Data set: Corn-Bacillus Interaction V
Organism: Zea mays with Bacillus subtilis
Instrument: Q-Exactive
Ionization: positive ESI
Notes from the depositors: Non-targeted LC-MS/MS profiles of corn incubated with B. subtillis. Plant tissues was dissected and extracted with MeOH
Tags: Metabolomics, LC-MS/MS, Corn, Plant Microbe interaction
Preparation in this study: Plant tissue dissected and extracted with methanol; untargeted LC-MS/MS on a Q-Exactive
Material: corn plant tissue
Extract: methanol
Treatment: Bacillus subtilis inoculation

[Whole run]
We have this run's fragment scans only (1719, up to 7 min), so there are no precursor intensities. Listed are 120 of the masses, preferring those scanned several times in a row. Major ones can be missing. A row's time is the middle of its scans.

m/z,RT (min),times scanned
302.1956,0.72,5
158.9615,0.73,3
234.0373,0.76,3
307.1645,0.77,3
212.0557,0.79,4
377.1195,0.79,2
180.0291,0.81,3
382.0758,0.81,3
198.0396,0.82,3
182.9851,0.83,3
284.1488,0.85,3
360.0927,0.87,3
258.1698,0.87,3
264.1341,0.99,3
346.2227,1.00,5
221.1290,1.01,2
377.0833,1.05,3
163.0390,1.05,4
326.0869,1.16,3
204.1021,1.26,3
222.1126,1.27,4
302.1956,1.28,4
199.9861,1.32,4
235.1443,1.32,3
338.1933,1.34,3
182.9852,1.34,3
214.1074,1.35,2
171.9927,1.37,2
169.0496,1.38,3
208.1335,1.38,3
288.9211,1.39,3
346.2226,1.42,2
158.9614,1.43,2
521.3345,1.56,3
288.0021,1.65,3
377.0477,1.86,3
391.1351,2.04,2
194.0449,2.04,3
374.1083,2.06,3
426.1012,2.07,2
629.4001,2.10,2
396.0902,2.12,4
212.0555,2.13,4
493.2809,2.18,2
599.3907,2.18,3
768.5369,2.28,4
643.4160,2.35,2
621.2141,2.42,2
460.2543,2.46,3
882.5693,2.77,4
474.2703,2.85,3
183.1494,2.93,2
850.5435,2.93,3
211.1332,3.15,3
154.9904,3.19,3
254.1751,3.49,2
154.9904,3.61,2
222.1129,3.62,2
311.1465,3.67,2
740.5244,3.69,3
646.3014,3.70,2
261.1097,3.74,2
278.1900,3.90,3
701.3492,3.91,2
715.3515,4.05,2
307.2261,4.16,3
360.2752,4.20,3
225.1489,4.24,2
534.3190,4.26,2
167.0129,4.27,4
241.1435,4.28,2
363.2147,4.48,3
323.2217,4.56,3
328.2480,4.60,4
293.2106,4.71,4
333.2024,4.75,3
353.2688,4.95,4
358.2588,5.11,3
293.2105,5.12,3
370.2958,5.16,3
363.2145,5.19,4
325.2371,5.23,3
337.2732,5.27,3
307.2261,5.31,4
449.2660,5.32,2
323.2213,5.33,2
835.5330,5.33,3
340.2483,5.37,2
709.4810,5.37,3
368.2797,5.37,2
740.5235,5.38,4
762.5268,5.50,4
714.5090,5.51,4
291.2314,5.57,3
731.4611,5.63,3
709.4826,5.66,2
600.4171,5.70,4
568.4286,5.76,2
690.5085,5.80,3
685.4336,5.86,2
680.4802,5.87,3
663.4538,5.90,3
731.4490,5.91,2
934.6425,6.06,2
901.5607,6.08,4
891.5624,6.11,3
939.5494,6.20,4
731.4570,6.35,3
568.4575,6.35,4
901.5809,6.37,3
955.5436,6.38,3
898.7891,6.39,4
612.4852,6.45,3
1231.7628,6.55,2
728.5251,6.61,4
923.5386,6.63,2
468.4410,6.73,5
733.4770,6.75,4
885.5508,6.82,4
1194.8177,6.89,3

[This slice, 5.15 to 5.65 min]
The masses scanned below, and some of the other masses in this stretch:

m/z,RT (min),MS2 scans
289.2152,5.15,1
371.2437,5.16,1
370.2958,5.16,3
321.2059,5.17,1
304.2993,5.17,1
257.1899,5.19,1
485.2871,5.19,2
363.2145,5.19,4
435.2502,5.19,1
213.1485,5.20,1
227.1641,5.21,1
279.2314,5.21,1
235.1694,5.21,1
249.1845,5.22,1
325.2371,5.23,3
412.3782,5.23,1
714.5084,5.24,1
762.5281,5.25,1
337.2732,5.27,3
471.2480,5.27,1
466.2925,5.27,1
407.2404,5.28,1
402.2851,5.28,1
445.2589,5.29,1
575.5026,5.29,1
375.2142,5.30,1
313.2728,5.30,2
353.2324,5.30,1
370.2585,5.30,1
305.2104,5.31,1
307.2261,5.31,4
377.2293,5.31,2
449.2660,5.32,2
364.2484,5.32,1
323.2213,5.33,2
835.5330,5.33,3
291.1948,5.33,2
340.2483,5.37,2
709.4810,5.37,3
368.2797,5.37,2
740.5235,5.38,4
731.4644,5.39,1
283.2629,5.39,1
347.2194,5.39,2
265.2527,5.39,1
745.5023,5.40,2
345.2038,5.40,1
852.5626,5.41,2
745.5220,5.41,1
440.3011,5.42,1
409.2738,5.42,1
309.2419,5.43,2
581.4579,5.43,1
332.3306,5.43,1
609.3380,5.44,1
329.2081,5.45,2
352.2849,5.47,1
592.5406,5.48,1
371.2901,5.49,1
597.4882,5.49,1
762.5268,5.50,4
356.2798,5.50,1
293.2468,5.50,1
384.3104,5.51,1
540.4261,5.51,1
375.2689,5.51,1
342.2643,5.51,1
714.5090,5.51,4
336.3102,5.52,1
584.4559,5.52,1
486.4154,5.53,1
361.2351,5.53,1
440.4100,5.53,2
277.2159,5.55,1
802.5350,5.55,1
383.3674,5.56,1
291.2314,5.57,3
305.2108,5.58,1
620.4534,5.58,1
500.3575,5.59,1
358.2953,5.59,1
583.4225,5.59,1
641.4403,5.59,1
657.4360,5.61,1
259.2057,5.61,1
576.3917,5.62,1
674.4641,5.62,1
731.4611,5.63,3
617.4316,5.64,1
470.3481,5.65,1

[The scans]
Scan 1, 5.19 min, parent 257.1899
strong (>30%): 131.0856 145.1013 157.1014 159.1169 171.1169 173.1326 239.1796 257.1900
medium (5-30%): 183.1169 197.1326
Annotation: The ion is C18H25O+.
Assigned peaks:
m/z 257.1900 precursor
m/z 239.1796 C18H23+ loss of H2O
m/z 197.1326 C15H17+ loss of C3H8O
m/z 183.1169 C14H15+ loss of C4H10O
m/z 173.1326 C13H17+ loss of C5H8O
m/z 171.1169 C13H15+ loss of C5H10O
m/z 159.1169 C12H15+ loss of C6H10O
m/z 157.1014 C12H13+
m/z 145.1013 C11H13+
m/z 131.0856 C10H11+

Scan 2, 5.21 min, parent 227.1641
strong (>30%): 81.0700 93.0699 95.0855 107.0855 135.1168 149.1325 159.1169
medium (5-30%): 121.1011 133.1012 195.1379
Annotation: The ion is C13H23O3+.
Assigned peaks:
m/z 195.1379 C12H19O2+ loss of CH4O
m/z 159.1169 C12H15+
m/z 149.1325 C11H17+ loss of C2H6O3
m/z 135.1168 C10H15+ loss of C3H8O3
m/z 133.1012 C10H13+
m/z 121.1011 C9H13+
m/z 107.0855 C8H11+
m/z 95.0855 C7H11+
m/z 93.0699 C7H9+
m/z 81.0700 C6H9+

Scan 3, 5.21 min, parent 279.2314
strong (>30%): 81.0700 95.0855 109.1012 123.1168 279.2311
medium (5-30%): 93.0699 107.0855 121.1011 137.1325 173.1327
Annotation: [M+H]+ of FA 18:3, C18H30O2; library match, given at the level the spectrum supports.
Assigned peaks:
m/z 279.2311 precursor
m/z 137.1325 C10H17+
m/z 121.1011 C9H13+
m/z 109.1012 C8H13+
m/z 107.0855 C8H11+
m/z 95.0855 C7H11+
m/z 93.0699 C7H9+
m/z 81.0700 C6H9+

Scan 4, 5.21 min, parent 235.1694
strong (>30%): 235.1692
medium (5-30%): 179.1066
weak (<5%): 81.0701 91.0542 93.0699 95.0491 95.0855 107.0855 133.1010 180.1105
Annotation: Ion C15H23O2+, likely [M+H]+ of C15H22O2; structure open.
Assigned peaks:
m/z 235.1692 precursor
m/z 179.1066 C11H15O2+ loss of C4H8
m/z 133.1010 C10H13+
m/z 107.0855 C8H11+
m/z 95.0855 C7H11+
m/z 95.0491 C6H7O+
m/z 93.0699 C7H9+
m/z 91.0542 C7H7+
m/z 81.0701 C6H9+

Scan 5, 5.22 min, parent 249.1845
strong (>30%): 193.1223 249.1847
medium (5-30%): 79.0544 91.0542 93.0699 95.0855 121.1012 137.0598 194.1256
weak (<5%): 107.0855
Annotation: Ion C16H25O2+, likely [M+H]+ of C16H24O2; structure open.
Assigned peaks:
m/z 249.1847 precursor
m/z 193.1223 C12H17O2+ loss of C4H8
m/z 137.0598 C8H9O2+
m/z 121.1012 C9H13+
m/z 107.0855 C8H11+
m/z 95.0855 C7H11+
m/z 93.0699 C7H9+
m/z 91.0542 C7H7+
m/z 79.0544 C6H7+

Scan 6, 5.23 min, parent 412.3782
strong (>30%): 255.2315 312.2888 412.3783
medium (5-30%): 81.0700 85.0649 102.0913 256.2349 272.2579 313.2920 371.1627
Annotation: Ion C25H50NO3+, likely [M+H]+ of C25H49NO3; structure open.
Assigned peaks:
m/z 412.3783 precursor
m/z 312.2888 C19H38NO2+
m/z 272.2579 C16H34NO2+
m/z 255.2315 C16H31O2+
m/z 102.0913 C5H12NO+
m/z 85.0649 C5H9O+
m/z 81.0700 C6H9+
Structure candidates for C25H49NO3 [M+H]+, most likely first:
CCCCCCCCCCCCCC(=O)OCCN1C(C)(C)CC(O)CC1(C)C (in silico), p=0.18
none of these, p=0.82

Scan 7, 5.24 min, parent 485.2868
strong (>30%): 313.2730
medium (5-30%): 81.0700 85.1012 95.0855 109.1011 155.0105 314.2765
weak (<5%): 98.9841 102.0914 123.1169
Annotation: [M+H]+ of C22H45O9P. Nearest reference: LPG 16:0; the fit is partial.
Assigned peaks:
m/z 313.2730 C19H37O3+
m/z 155.0105 C3H8O5P+
m/z 109.1011 C8H13+

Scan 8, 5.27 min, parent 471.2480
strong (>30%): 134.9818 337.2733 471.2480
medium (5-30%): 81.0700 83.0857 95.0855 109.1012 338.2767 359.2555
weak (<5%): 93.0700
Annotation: Ion C22H41NaO7P+, likely [M+Na]+ of C22H41O7P; structure open. Likely class: Glycerophospholipids.
Assigned peaks:
m/z 471.2480 precursor
m/z 359.2555 C21H36NaO3+
m/z 337.2733 C21H37O3+
m/z 134.9818 CH5NaO4P+
m/z 109.1012 C8H13+
m/z 95.0855 C7H11+
m/z 93.0700 C7H9+
m/z 83.0857 C6H11+
m/z 81.0700 C6H9+
Structure candidates for C22H41O7P [M+Na]+, most likely first:
CCCCCC=CCC=CCCCCCCCC(=O)OCC(O)COP(=O)(O)OC, p=0.43
CCCCCC=CCC=CCCCCCCCC(=O)OC(CO)COP(=O)(O)OC (in silico), p=0.06
none of these, p=0.51

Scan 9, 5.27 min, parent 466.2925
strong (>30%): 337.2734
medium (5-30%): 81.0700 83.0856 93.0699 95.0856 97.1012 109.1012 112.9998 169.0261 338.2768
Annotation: Elutes with scan 8, and together they fit one molecule, C22H41O7P, as [M+Na]+ there and [M+NH4]+ here. Tentatively CCCCCC=CCC=CCCCCCCCC(=O)OCC(O)COP(=O)(O)OC or a related isomer (C22H41O7P, [M+NH4]+).
Assigned peaks:
m/z 337.2734 C21H37O3+
m/z 169.0261 C4H10O5P+
m/z 112.9998 CH6O4P+
m/z 109.1012 C8H13+
m/z 97.1012 C7H13+
m/z 95.0856 C7H11+
m/z 93.0699 C7H9+
m/z 83.0856 C6H11+
m/z 81.0700 C6H9+

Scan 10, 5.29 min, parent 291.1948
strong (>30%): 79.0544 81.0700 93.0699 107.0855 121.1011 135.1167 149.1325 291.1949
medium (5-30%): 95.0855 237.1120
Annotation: The ion is C18H27O3+.
Assigned peaks:
m/z 291.1949 precursor
m/z 149.1325 C11H17+
m/z 135.1167 C10H15+
m/z 121.1011 C9H13+
m/z 107.0855 C8H11+
m/z 95.0855 C7H11+
m/z 93.0699 C7H9+
m/z 81.0700 C6H9+
m/z 79.0544 C6H7+

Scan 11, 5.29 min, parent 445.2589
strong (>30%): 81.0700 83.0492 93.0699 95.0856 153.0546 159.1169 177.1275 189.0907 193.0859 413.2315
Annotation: The ion is C26H37O6+.
Assigned peaks:
m/z 413.2315 C25H33O5+ loss of CH4O
m/z 193.0859 C11H13O3+
m/z 189.0907 C12H13O2+
m/z 177.1275 C12H17O+
m/z 159.1169 C12H15+
m/z 153.0546 C8H9O3+
m/z 95.0856 C7H11+
m/z 93.0699 C7H9+
m/z 83.0492 C5H7O+
m/z 81.0700 C6H9+

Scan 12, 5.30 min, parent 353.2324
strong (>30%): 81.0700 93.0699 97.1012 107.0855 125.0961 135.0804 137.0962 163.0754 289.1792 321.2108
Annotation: Ion C20H33O5+, likely [M+H]+ of C20H32O5; structure open.
Assigned peaks:
m/z 289.1792 C18H25O3+
m/z 163.0754 C10H11O2+
m/z 137.0962 C9H13O+
m/z 135.0804 C9H11O+
m/z 125.0961 C8H13O+
m/z 107.0855 C8H11+
m/z 97.1012 C7H13+
m/z 93.0699 C7H9+
m/z 81.0700 C6H9+

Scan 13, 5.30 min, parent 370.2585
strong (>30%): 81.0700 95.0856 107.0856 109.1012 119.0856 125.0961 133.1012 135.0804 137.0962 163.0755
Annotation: Comes out with scan 12, and the two masses fit one molecule, C20H32O5, as [M+H]+ there and [M+NH4]+ here. So this ion is probably C20H36NO5+.
Assigned peaks:
m/z 163.0755 C10H11O2+
m/z 137.0962 C9H13O+
m/z 135.0804 C9H11O+
m/z 133.1012 C10H13+
m/z 125.0961 C8H13O+
m/z 119.0856 C9H11+
m/z 109.1012 C8H13+
m/z 107.0856 C8H11+
m/z 95.0856 C7H11+
m/z 81.0700 C6H9+

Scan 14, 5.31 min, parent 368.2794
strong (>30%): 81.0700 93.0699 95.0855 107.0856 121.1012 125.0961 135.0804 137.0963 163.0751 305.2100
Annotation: The ion is C21H38NO4+.
Assigned peaks:
m/z 305.2100 C19H29O3+
m/z 163.0751 C10H11O2+
m/z 137.0963 C9H13O+
m/z 135.0804 C9H11O+
m/z 125.0961 C8H13O+
m/z 121.1012 C9H13+
m/z 107.0856 C8H11+
m/z 95.0855 C7H11+
m/z 93.0699 C7H9+
m/z 81.0700 C6H9+

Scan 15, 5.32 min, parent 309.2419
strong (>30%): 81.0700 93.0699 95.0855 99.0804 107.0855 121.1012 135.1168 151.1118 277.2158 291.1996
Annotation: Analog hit: FA 18:3;O | [M+H]+ | delta +14.0157 | +CH2. Ion C19H33O3+, neutral C19H32O3. The formula is firmer than the structure.
Assigned peaks:
m/z 277.2158 C18H29O2+ loss of CH4O
m/z 151.1118 C10H15O+
m/z 135.1168 C10H15+
m/z 121.1012 C9H13+
m/z 107.0855 C8H11+
m/z 99.0804 C6H11O+
m/z 95.0855 C7H11+
m/z 93.0699 C7H9+
m/z 81.0700 C6H9+

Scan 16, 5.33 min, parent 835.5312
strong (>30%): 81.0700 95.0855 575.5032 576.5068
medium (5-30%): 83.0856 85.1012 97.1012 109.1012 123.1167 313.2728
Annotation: Ion C43H80O13P+, likely [M+H]+ of C43H79O13P; structure open. Likely class: Glycerophospholipids.
Assigned peaks:
m/z 575.5032 C37H67O4+
m/z 313.2728 C19H37O3+
m/z 109.1012 C8H13+
m/z 97.1012 C7H13+
m/z 95.0855 C7H11+
m/z 85.1012 C6H13+
m/z 83.0856 C6H11+
m/z 81.0700 C6H9+

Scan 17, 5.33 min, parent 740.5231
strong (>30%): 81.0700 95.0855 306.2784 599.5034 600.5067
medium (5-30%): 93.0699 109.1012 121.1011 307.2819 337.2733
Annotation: The ion is C41H75NO8P+. Likely class: Glycerophospholipids.
Assigned peaks:
m/z 599.5034 C39H67O4+
m/z 337.2733 C21H37O3+
m/z 306.2784 C20H36NO+
m/z 121.1011 C9H13+
m/z 109.1012 C8H13+
m/z 95.0855 C7H11+
m/z 93.0699 C7H9+
m/z 81.0700 C6H9+

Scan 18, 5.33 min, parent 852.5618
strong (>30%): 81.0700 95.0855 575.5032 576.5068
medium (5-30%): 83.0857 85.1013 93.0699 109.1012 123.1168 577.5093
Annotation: Appears at about the same time as scan 16, and the two masses fit one molecule, C43H79O13P, as [M+H]+ there and [M+NH4]+ here. Fragments are those of a phosphatidylinositol. Mass fits PI 34:2, C43H79O13P, as [M+NH4]+.
Assigned peaks:
m/z 575.5032 C37H67O4+
m/z 109.1012 C8H13+
m/z 95.0855 C7H11+
m/z 93.0699 C7H9+
m/z 85.1013 C6H13+
m/z 83.0857 C6H11+
m/z 81.0700 C6H9+

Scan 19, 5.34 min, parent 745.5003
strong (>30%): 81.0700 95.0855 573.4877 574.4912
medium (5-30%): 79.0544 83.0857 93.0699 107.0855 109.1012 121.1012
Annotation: Ion C40H74O10P+, likely [M+H]+ of C40H73O10P; structure open. Likely class: Glycerophospholipids.
Assigned peaks:
m/z 573.4877 C37H65O4+
m/z 121.1012 C9H13+
m/z 109.1012 C8H13+
m/z 107.0855 C8H11+
m/z 95.0855 C7H11+
m/z 93.0699 C7H9+
m/z 83.0857 C6H11+
m/z 81.0700 C6H9+
m/z 79.0544 C6H7+

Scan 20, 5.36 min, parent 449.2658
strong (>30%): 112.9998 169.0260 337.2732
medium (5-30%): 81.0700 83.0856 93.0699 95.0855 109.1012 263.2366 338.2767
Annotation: Appears at about the same time as scan 9, and together they fit one molecule, C22H41O7P, as [M+NH4]+ there and [M+H]+ here. So this ion is probably C22H42O7P+.
Assigned peaks:
m/z 337.2732 C21H37O3+
m/z 263.2366 C18H31O+
m/z 169.0260 C4H10O5P+
m/z 112.9998 CH6O4P+
m/z 109.1012 C8H13+
m/z 95.0855 C7H11+
m/z 93.0699 C7H9+
m/z 83.0856 C6H11+
m/z 81.0700 C6H9+
Structure candidates for C22H41O7P [M+H]+, most likely first:
CCCCCC=CCC=CCCCCCCCC(=O)OCC(O)COP(=O)(O)OC, p=0.44
CCCCCC=CCC=CCCCCCCCC(=O)OC(CO)COP(=O)(O)OC (in silico), p=0.05
none of these, p=0.51

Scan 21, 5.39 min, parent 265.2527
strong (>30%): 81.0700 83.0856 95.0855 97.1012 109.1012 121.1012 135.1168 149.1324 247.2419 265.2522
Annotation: The ion is C18H33O+.
Assigned peaks:
m/z 265.2522 precursor
m/z 247.2419 C18H31+ loss of H2O
m/z 149.1324 C11H17+
m/z 135.1168 C10H15+
m/z 121.1012 C9H13+
m/z 109.1012 C8H13+
m/z 97.1012 C7H13+
m/z 95.0855 C7H11+
m/z 83.0856 C6H11+
m/z 81.0700 C6H9+

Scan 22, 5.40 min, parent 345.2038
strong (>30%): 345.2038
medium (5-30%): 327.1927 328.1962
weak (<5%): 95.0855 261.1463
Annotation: Ion C19H30NaO4+, likely [M+Na]+ of C19H30O4; structure open.
Assigned peaks:
m/z 345.2038 precursor
m/z 327.1927 C19H28NaO3+ loss of H2O
m/z 261.1463 C14H22NaO3+ loss of C5H8O
m/z 95.0855 C7H11+

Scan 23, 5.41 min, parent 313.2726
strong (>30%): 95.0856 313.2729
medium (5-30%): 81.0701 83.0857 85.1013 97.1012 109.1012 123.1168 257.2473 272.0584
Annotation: The ion is C19H37O3+. Possibly formed in the source.
Assigned peaks:
m/z 313.2729 precursor
m/z 257.2473 C16H33O2+ loss of C3H4O
m/z 109.1012 C8H13+
m/z 97.1012 C7H13+
m/z 95.0856 C7H11+
m/z 85.1013 C6H13+
m/z 83.0857 C6H11+
m/z 81.0701 C6H9+

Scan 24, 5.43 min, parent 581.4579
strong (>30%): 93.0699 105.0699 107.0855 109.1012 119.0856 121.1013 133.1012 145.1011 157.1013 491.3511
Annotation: The ion is C38H61O4+.
Assigned peaks:
m/z 157.1013 C12H13+
m/z 145.1011 C11H13+
m/z 133.1012 C10H13+
m/z 121.1013 C9H13+
m/z 119.0856 C9H11+
m/z 109.1012 C8H13+
m/z 107.0855 C8H11+
m/z 105.0699 C8H9+
m/z 93.0699 C7H9+

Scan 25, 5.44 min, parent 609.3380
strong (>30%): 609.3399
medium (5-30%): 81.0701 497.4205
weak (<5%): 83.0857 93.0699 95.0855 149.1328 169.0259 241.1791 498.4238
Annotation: Tentative composition C34H50NaO8+. This ion alone may not settle the call.
Assigned peaks:
m/z 609.3399 precursor
m/z 241.1791 C14H25O3+
m/z 169.0259 C9H6NaO2+
m/z 149.1328 C11H17+
m/z 95.0855 C7H11+
m/z 93.0699 C7H9+
m/z 83.0857 C6H11+
m/z 81.0701 C6H9+

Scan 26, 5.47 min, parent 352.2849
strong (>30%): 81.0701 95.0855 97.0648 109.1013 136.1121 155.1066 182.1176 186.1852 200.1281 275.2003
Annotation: Tentative composition C21H38NO3+.
Assigned peaks:
m/z 275.2003 C18H27O2+
m/z 200.1281 C10H18NO3+
m/z 186.1852 C11H24NO+
m/z 182.1176 C10H16NO2+
m/z 155.1066 C9H15O2+
m/z 136.1121 C9H14N+
m/z 109.1013 C8H13+
m/z 97.0648 C6H9O+
m/z 95.0855 C7H11+
m/z 81.0701 C6H9+

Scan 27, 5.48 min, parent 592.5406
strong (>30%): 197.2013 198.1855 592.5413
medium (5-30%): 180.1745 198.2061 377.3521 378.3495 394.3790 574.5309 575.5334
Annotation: Tentatively 1,14,27-triazacyclononatriacontane-2,15,28-trione, O=C1CCCCCCCCCCCNC(=O)CCCCCCCCCCCNC(=O)CCCCCCCCCCCN1 (C36H69N3O3, [M+H]+).
Assigned peaks:
m/z 592.5413 precursor
m/z 574.5309 C36H68N3O2+ loss of H2O
m/z 394.3790 C24H48N3O+
m/z 377.3521 C24H45N2O+
m/z 198.1855 C12H24NO+
m/z 197.2013 C12H25N2+
m/z 180.1745 C12H22N+
Structure candidates for C36H69N3O3 [M+H]+, most likely first:
1,14,27-triazacyclononatriacontane-2,15,28-trione, O=C1CCCCCCCCCCCNC(=O)CCCCCCCCCCCNC(=O)CCCCCCCCCCCN1, p=0.51
none of these, p=0.49

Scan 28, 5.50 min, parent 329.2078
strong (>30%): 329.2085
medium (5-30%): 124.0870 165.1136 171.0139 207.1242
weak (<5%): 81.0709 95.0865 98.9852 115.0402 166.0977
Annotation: The ion is C19H30NaO3+. This ion alone may not settle the call.

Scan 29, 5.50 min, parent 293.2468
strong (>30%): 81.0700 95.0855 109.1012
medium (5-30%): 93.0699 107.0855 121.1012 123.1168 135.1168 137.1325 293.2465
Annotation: A weak lead: FA 18:3 methyl ester, C19H32O2, [M+H]+.
Assigned peaks:
m/z 293.2465 precursor
m/z 137.1325 C10H17+
m/z 135.1168 C10H15+
m/z 121.1012 C9H13+
m/z 109.1012 C8H13+
m/z 107.0855 C8H11+
m/z 95.0855 C7H11+
m/z 93.0699 C7H9+
m/z 81.0700 C6H9+

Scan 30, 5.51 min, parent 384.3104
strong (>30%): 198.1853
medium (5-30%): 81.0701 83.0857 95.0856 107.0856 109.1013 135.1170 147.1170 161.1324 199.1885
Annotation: The ion is C22H42NO4+. This scan alone may not settle the call.
Assigned peaks:
m/z 198.1853 C12H24NO+
m/z 161.1324 C12H17+
m/z 147.1170 C11H15+
m/z 135.1170 C10H15+
m/z 109.1013 C8H13+
m/z 107.0856 C8H11+
m/z 95.0856 C7H11+
m/z 83.0857 C6H11+
m/z 81.0701 C6H9+

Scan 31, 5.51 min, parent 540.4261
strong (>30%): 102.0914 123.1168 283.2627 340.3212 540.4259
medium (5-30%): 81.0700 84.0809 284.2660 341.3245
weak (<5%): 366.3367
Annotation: Ion C31H58NO6+, likely [M+H]+ of C31H57NO6; structure open.
Assigned peaks:
m/z 540.4259 precursor
m/z 366.3367 C23H44NO2+
m/z 340.3212 C21H42NO2+
m/z 283.2627 C18H35O2+
m/z 102.0914 C5H12NO+
m/z 84.0809 C5H10N+
m/z 81.0700 C6H9+
Structure candidates for C31H57NO6 [M+H]+, most likely first:
CCCCCCCCCCCCCCCC(=O)OCCN1C(C)(C)CC(OC(=O)CCC(=O)O)CC1(C)C (in silico), p=0.23
none of these, p=0.77

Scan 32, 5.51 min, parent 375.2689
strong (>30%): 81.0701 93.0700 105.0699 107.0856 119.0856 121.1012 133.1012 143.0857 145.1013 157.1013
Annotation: Tentative composition C27H35O+.
Assigned peaks:
m/z 157.1013 C12H13+
m/z 145.1013 C11H13+
m/z 143.0857 C11H11+
m/z 133.1012 C10H13+
m/z 121.1012 C9H13+
m/z 119.0856 C9H11+
m/z 107.0856 C8H11+
m/z 105.0699 C8H9+
m/z 93.0700 C7H9+
m/z 81.0701 C6H9+
Structure candidates, most likely first:
3-hydroxy-10'-apo-alpha-carotenal, CC(C=CC=O)=CC=CC=C(C)C=CC=C(C)C=CC1C(C)=CC(O)CC1(C)C as [M+H-H2O]+, p=0.13
CC(C=CC=O)=CC=CC=C(C)C=CC=C(C)C=CC1C(C)=CC=CC1(C)C as [M+H]+ (in silico), p=0.09
none of these, p=0.78

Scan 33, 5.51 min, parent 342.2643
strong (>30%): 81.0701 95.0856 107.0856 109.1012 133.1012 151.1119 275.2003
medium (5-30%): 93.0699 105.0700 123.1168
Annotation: Tentative formulas, best first: C19H36NO4+, score 0.86. Assuming C19H36NO4+: assigned product ions: 275.2003 C18H27O2+, 151.1119 C10H15O+, 133.1012 C10H13+, 109.1012 C8H13+, 107.0856 C8H11+, 105.0700 C8H9+, 95.0856 C7H11+, 93.0699 C7H9+, 81.0701 C6H9+. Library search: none. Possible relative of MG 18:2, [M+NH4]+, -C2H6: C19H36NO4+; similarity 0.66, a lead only.

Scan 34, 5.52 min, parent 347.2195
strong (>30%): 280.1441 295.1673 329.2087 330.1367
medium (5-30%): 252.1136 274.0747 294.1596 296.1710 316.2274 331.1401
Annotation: Mass differences fit H2O to 329.2087. No confident formula. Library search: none.

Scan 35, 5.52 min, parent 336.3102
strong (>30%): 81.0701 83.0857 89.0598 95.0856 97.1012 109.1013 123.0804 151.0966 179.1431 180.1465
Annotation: Likely Triethylene Glycol Monododecyl Ether, CCCCCCCCCCCCOCCOCCOCCO or a close isomer (C18H38O4, [M+NH4]+).
Assigned peaks:
m/z 179.1431 C12H19O+
m/z 151.0966 C6H15O4+
m/z 123.0804 C8H11O+
m/z 109.1013 C8H13+
m/z 97.1012 C7H13+
m/z 95.0856 C7H11+
m/z 83.0857 C6H11+
m/z 81.0701 C6H9+

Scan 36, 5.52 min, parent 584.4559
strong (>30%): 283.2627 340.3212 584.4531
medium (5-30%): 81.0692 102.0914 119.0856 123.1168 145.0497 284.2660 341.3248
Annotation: Ion C33H62NO7+, likely [M+H]+ of C33H61NO7; structure open. Likely class: Fatty Acyls.
Assigned peaks:
m/z 584.4531 precursor
m/z 340.3212 C21H42NO2+
m/z 283.2627 C18H35O2+
m/z 145.0497 C6H9O4+
m/z 119.0856 C9H11+
m/z 102.0914 C5H12NO+
m/z 81.0692 C6H9+
Structure candidates for C33H61NO7 [M+H]+, most likely first:
CCCCCCCCCCCCCCCC(=O)OCCN1C(C)(C)CC(OC(=O)CCC(=O)OCCO)CC1(C)C (in silico), p=0.19
none of these, p=0.81

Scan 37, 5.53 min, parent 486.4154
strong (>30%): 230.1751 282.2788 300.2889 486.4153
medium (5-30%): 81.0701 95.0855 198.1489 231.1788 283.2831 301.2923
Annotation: A weak lead: Cer 28:1;O4, C28H55NO5, [M+H]+.
Assigned peaks:
m/z 486.4153 precursor
m/z 300.2889 C18H38NO2+
m/z 282.2788 C18H36NO+
m/z 230.1751 C12H24NO3+
m/z 198.1489 C11H20NO2+
m/z 95.0855 C7H11+
m/z 81.0701 C6H9+

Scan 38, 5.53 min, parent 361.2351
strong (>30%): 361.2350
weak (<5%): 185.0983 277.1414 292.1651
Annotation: Ion C20H34NaO4+, likely [M+Na]+ of C20H34O4; structure open.
Assigned peaks:
m/z 361.2350 precursor
m/z 277.1414 C14H22NaO4+ loss of C6H12

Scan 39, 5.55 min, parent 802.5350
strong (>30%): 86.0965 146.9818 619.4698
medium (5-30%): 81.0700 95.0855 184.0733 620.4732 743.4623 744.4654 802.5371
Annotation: Probably PC 36:5, C44H78NO8P, as [M+Na]+. This scan alone may not settle the call.
Assigned peaks:
m/z 802.5371 precursor
m/z 743.4623 C41H69NaO8P+ loss of C3H9N
m/z 146.9818 C2H5NaO4P+
m/z 95.0855 C7H11+
m/z 86.0965 C5H12N+
m/z 81.0700 C6H9+

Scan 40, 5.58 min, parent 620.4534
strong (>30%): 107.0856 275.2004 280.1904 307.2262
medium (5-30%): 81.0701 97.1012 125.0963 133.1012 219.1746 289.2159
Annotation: Tentative composition C36H62NO7+. This scan alone may not settle the call.
Assigned peaks:
m/z 307.2262 C19H31O3+
m/z 289.2159 C19H29O2+
m/z 280.1904 C16H26NO3+
m/z 275.2004 C18H27O2+
m/z 219.1746 C15H23O+
m/z 133.1012 C10H13+
m/z 125.0963 C8H13O+
m/z 107.0856 C8H11+
m/z 97.1012 C7H13+
m/z 81.0701 C6H9+

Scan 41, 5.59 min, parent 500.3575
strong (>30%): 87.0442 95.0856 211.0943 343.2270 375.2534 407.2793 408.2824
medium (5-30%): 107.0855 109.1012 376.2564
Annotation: Tentative composition C27H50NO7+.
Assigned peaks:
m/z 407.2793 C24H39O5+
m/z 109.1012 C8H13+
m/z 107.0855 C8H11+
m/z 95.0856 C7H11+
m/z 87.0442 C4H7O2+

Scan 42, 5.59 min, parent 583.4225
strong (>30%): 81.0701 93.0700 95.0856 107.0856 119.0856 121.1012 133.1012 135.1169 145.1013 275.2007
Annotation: Small ions: 145.1013 C11H13+, 135.1169 C10H15+, 133.1012 C10H13+, 121.1012 C9H13+, 119.0856 C9H11+, 107.0856 C8H11+, 95.0856 C7H11+, 93.0700 C7H9+, 81.0701 C6H9+. Tentative formulas, best first: C33H59O8+, score 0.21. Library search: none.

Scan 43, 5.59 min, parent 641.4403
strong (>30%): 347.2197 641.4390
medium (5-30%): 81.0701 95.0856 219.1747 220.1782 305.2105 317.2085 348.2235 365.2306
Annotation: Ion C37H62NaO7+, likely [M+Na]+ of C37H62O7; structure open.
Assigned peaks:
m/z 641.4390 precursor
m/z 347.2197 C19H32NaO4+
m/z 317.2085 C18H30NaO3+
m/z 305.2105 C19H29O3+
m/z 219.1747 C15H23O+
m/z 95.0856 C7H11+
m/z 81.0701 C6H9+

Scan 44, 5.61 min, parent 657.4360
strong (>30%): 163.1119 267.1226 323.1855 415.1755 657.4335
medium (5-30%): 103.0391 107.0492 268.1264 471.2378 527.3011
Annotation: Tentatively CC(C)(C)c1cc(CCC(=O)OCC(CO)(CO)COC(=O)CCc2cc(C(C)(C)C)c(O)c(C(C)(C)C)c2)cc(C(C)(C)C)c1O (C39H60O8, [M+H]+).
Assigned peaks:
m/z 657.4335 precursor
m/z 527.3011 C31H43O7+
m/z 471.2378 C27H35O7+
m/z 415.1755 C23H27O7+
m/z 323.1855 C18H27O5+
m/z 267.1226 C14H19O5+
m/z 163.1119 C11H15O+
m/z 107.0492 C7H7O+
m/z 103.0391 C4H7O3+
Structure candidates for C39H60O8 [M+H]+, most likely first:
CC(C)(C)c1cc(CCC(=O)OCC(CO)(CO)COC(=O)CCc2cc(C(C)(C)C)c(O)c(C(C)(C)C)c2)cc(C(C)(C)C)c1O, p=0.60
CC(C)(C)c1cc(CCC(=O)OCC(C)(COC(=O)CCc2cc(C(C)(C)C)c(O)c(C(C)(C)C)c2)C(O)O)cc(C(C)(C)C)c1O, p=0.07
none of these, p=0.33

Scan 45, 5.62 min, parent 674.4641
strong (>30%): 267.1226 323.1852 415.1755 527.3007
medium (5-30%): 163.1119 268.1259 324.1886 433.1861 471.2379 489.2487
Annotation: Elutes with scan 44, and together they fit one molecule, C39H60O8, as [M+H]+ there and [M+NH4]+ here. [M+NH4]+ of C39H60O8, probably CC(C)(C)c1cc(CCC(=O)OCC(CO)(CO)COC(=O)CCc2cc(C(C)(C)C)c(O)c(C(C)(C)C)c2)cc(C(C)(C)C)c1O.
Assigned peaks:
m/z 489.2487 C27H37O8+
m/z 433.1861 C23H29O8+
m/z 323.1852 C18H27O5+
m/z 267.1226 C14H19O5+
m/z 163.1119 C11H15O+
Structure candidates for C39H60O8 [M+NH4]+, most likely first:
CC(C)(C)c1cc(CCC(=O)OCC(CO)(CO)COC(=O)CCc2cc(C(C)(C)C)c(O)c(C(C)(C)C)c2)cc(C(C)(C)C)c1O, p=0.75
none of these, p=0.25

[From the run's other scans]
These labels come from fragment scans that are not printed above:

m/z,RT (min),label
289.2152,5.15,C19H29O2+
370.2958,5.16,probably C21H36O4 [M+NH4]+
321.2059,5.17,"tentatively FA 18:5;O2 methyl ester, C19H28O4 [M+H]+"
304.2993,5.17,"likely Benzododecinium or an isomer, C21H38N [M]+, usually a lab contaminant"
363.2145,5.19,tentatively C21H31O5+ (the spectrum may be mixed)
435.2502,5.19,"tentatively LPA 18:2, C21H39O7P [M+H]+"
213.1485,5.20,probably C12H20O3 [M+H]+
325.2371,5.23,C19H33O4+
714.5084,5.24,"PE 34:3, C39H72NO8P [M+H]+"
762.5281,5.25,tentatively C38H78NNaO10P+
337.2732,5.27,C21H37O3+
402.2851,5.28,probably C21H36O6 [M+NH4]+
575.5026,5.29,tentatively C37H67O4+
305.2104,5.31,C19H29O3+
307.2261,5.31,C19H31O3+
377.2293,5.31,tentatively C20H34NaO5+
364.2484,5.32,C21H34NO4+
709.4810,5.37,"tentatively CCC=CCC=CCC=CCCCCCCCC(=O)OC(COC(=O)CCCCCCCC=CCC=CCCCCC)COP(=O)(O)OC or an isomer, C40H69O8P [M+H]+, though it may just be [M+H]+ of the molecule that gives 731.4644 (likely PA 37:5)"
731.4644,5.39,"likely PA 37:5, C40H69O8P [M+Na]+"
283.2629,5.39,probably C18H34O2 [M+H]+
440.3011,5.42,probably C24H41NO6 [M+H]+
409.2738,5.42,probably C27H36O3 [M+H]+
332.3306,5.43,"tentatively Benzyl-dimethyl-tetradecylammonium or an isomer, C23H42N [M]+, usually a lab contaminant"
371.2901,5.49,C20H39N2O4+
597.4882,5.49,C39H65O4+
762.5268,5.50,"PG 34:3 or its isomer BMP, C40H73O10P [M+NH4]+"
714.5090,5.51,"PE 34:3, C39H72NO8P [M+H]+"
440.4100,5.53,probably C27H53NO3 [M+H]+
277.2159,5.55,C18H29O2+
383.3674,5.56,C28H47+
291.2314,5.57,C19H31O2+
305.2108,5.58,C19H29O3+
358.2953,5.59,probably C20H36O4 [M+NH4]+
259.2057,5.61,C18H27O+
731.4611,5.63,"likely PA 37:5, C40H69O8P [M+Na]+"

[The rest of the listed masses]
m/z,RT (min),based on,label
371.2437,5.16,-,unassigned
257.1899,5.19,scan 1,C18H25O+
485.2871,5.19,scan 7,"tentatively LPG 16:0 or an isomer, C22H45O9P [M+H]+"
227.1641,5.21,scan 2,C13H23O3+
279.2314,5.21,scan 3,"putatively FA 18:3, C18H30O2 [M+H]+"
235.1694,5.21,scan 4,probably C15H22O2 [M+H]+
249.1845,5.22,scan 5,probably C16H24O2 [M+H]+
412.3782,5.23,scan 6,probably C25H49NO3 [M+H]+
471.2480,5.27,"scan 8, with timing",probably [M+Na]+ of the molecule that gives 466.2925 (tentatively CCCCCC=CCC=CCCCCCCCC(=O)OCC(O)COP(=O)(O)OC or an isomer)
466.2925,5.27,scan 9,"tentatively CCCCCC=CCC=CCCCCCCCC(=O)OCC(O)COP(=O)(O)OC or an isomer, C22H41O7P [M+NH4]+"
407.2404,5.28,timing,probably [M+Na]+ of the molecule that gives 402.2851 (C21H36O6)
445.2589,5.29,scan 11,C26H37O6+
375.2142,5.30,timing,probably [M+Na]+ of the molecule that gives 353.2324 (C20H32O5)
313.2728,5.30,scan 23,C19H37O3+
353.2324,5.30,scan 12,probably C20H32O5 [M+H]+
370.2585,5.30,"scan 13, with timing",probably [M+NH4]+ of the molecule that gives 353.2324 (C20H32O5)
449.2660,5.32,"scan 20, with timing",probably [M+H]+ of the molecule that gives 466.2925 (tentatively CCCCCC=CCC=CCCCCCCCC(=O)OCC(O)COP(=O)(O)OC or an isomer)
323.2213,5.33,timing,probably [M+H]+ of the molecule that gives 345.2038 (C19H30O4)
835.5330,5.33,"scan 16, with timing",probably [M+H]+ of the molecule that gives 852.5626 (PI 34:2)
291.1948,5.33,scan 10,C18H27O3+
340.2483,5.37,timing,probably [M+NH4]+ of the molecule that gives 345.2038 (C19H30O4)
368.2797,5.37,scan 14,C21H38NO4+
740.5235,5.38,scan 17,C41H75NO8P+
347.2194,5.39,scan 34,unassigned
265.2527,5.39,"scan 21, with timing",probably [M+H-H2O]+ of the molecule that gives 283.2629 (C18H34O2)
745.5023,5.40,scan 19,probably C40H73O10P [M+H]+
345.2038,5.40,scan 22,probably C19H30O4 [M+Na]+
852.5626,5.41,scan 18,"PI 34:2, C43H79O13P [M+NH4]+"
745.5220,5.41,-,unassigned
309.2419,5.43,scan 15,probably C19H32O3 [M+H]+
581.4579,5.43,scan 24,C38H61O4+
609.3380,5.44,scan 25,tentatively C34H50NaO8+
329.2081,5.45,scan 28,probably C19H30NaO3+
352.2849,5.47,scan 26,tentatively C21H38NO3+
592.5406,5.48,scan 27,"tentatively 1,14,27-triazacyclononatriacontane-2,15,28-trione, C36H69N3O3 [M+H]+, usually a lab contaminant"
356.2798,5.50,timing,probably [M+NH4]+ of the molecule that gives 361.2351 (C20H34O4)
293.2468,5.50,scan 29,"tentatively FA 18:3 methyl ester, C19H32O2 [M+H]+"
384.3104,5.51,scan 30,probably C22H42NO4+
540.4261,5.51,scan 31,probably C31H57NO6 [M+H]+
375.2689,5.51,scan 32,tentatively C27H35O+
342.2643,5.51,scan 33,unassigned
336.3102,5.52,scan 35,"likely Triethylene Glycol Monododecyl Ether or an isomer, C18H38O4 [M+NH4]+, usually a lab contaminant"
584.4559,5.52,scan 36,probably C33H61NO7 [M+H]+
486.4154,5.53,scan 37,"tentatively Cer 28:1;O4, C28H55NO5 [M+H]+"
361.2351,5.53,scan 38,probably C20H34O4 [M+Na]+
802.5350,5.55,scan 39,"likely PC 36:5, C44H78NO8P [M+Na]+"
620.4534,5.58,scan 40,tentatively C36H62NO7+
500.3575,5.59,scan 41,tentatively C27H50NO7+
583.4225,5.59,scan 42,unassigned
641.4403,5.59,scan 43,probably C37H62O7 [M+Na]+
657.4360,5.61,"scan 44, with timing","probably [M+H]+ of the molecule that gives 674.4641 (C39H60O8), usually a lab contaminant"
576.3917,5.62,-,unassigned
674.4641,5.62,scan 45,"likely CC(C)(C)c1cc(CCC(=O)OCC(CO)(CO)COC(=O)CCc2cc(C(C)(C)C)c(O)c(C(C)(C)C)c2)cc(C(C)(C)C)c1O, C39H60O8 [M+NH4]+, usually a lab contaminant"
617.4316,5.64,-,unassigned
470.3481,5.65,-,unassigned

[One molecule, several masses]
- At 5.27 min, 3 masses probably come from one molecule, tentatively CCCCCC=CCC=CCCCCCCCC(=O)OCC(O)COP(=O)(O)OC or an isomer (C22H41O7P): 466.2925 [M+NH4]+, 449.2660 [M+H]+ and 471.2480 [M+Na]+.
- At 5.28 min, 2 masses probably come from one molecule, C21H36O6: 402.2851 [M+NH4]+ and 407.2404 [M+Na]+.
- At 5.30 min, 3 masses probably come from one molecule, C20H32O5: 353.2324 [M+H]+, 375.2142 [M+Na]+ and 370.2585 [M+NH4]+.
- At 5.39 min, 2 masses probably come from one molecule, C18H34O2: 283.2629 [M+H]+ and 265.2527 [M+H-H2O]+.
- At 5.40 min, 3 masses probably come from one molecule, C19H30O4: 345.2038 [M+Na]+, 323.2213 [M+H]+ and 340.2483 [M+NH4]+.
- At 5.41 min, 2 masses probably come from one molecule, PI 34:2 (C43H79O13P): 852.5626 [M+NH4]+ and 835.5330 [M+H]+.
- At 5.53 min, 2 masses probably come from one molecule, C20H34O4: 361.2351 [M+Na]+ and 356.2798 [M+NH4]+.
- At 5.62 min, 2 masses probably come from one molecule, likely CC(C)(C)c1cc(CCC(=O)OCC(CO)(CO)COC(=O)CCc2cc(C(C)(C)C)c(O)c(C(C)(C)C)c2)cc(C(C)(C)C)c1O (C39H60O8), usually a lab contaminant: 674.4641 [M+NH4]+ and 657.4360 [M+H]+.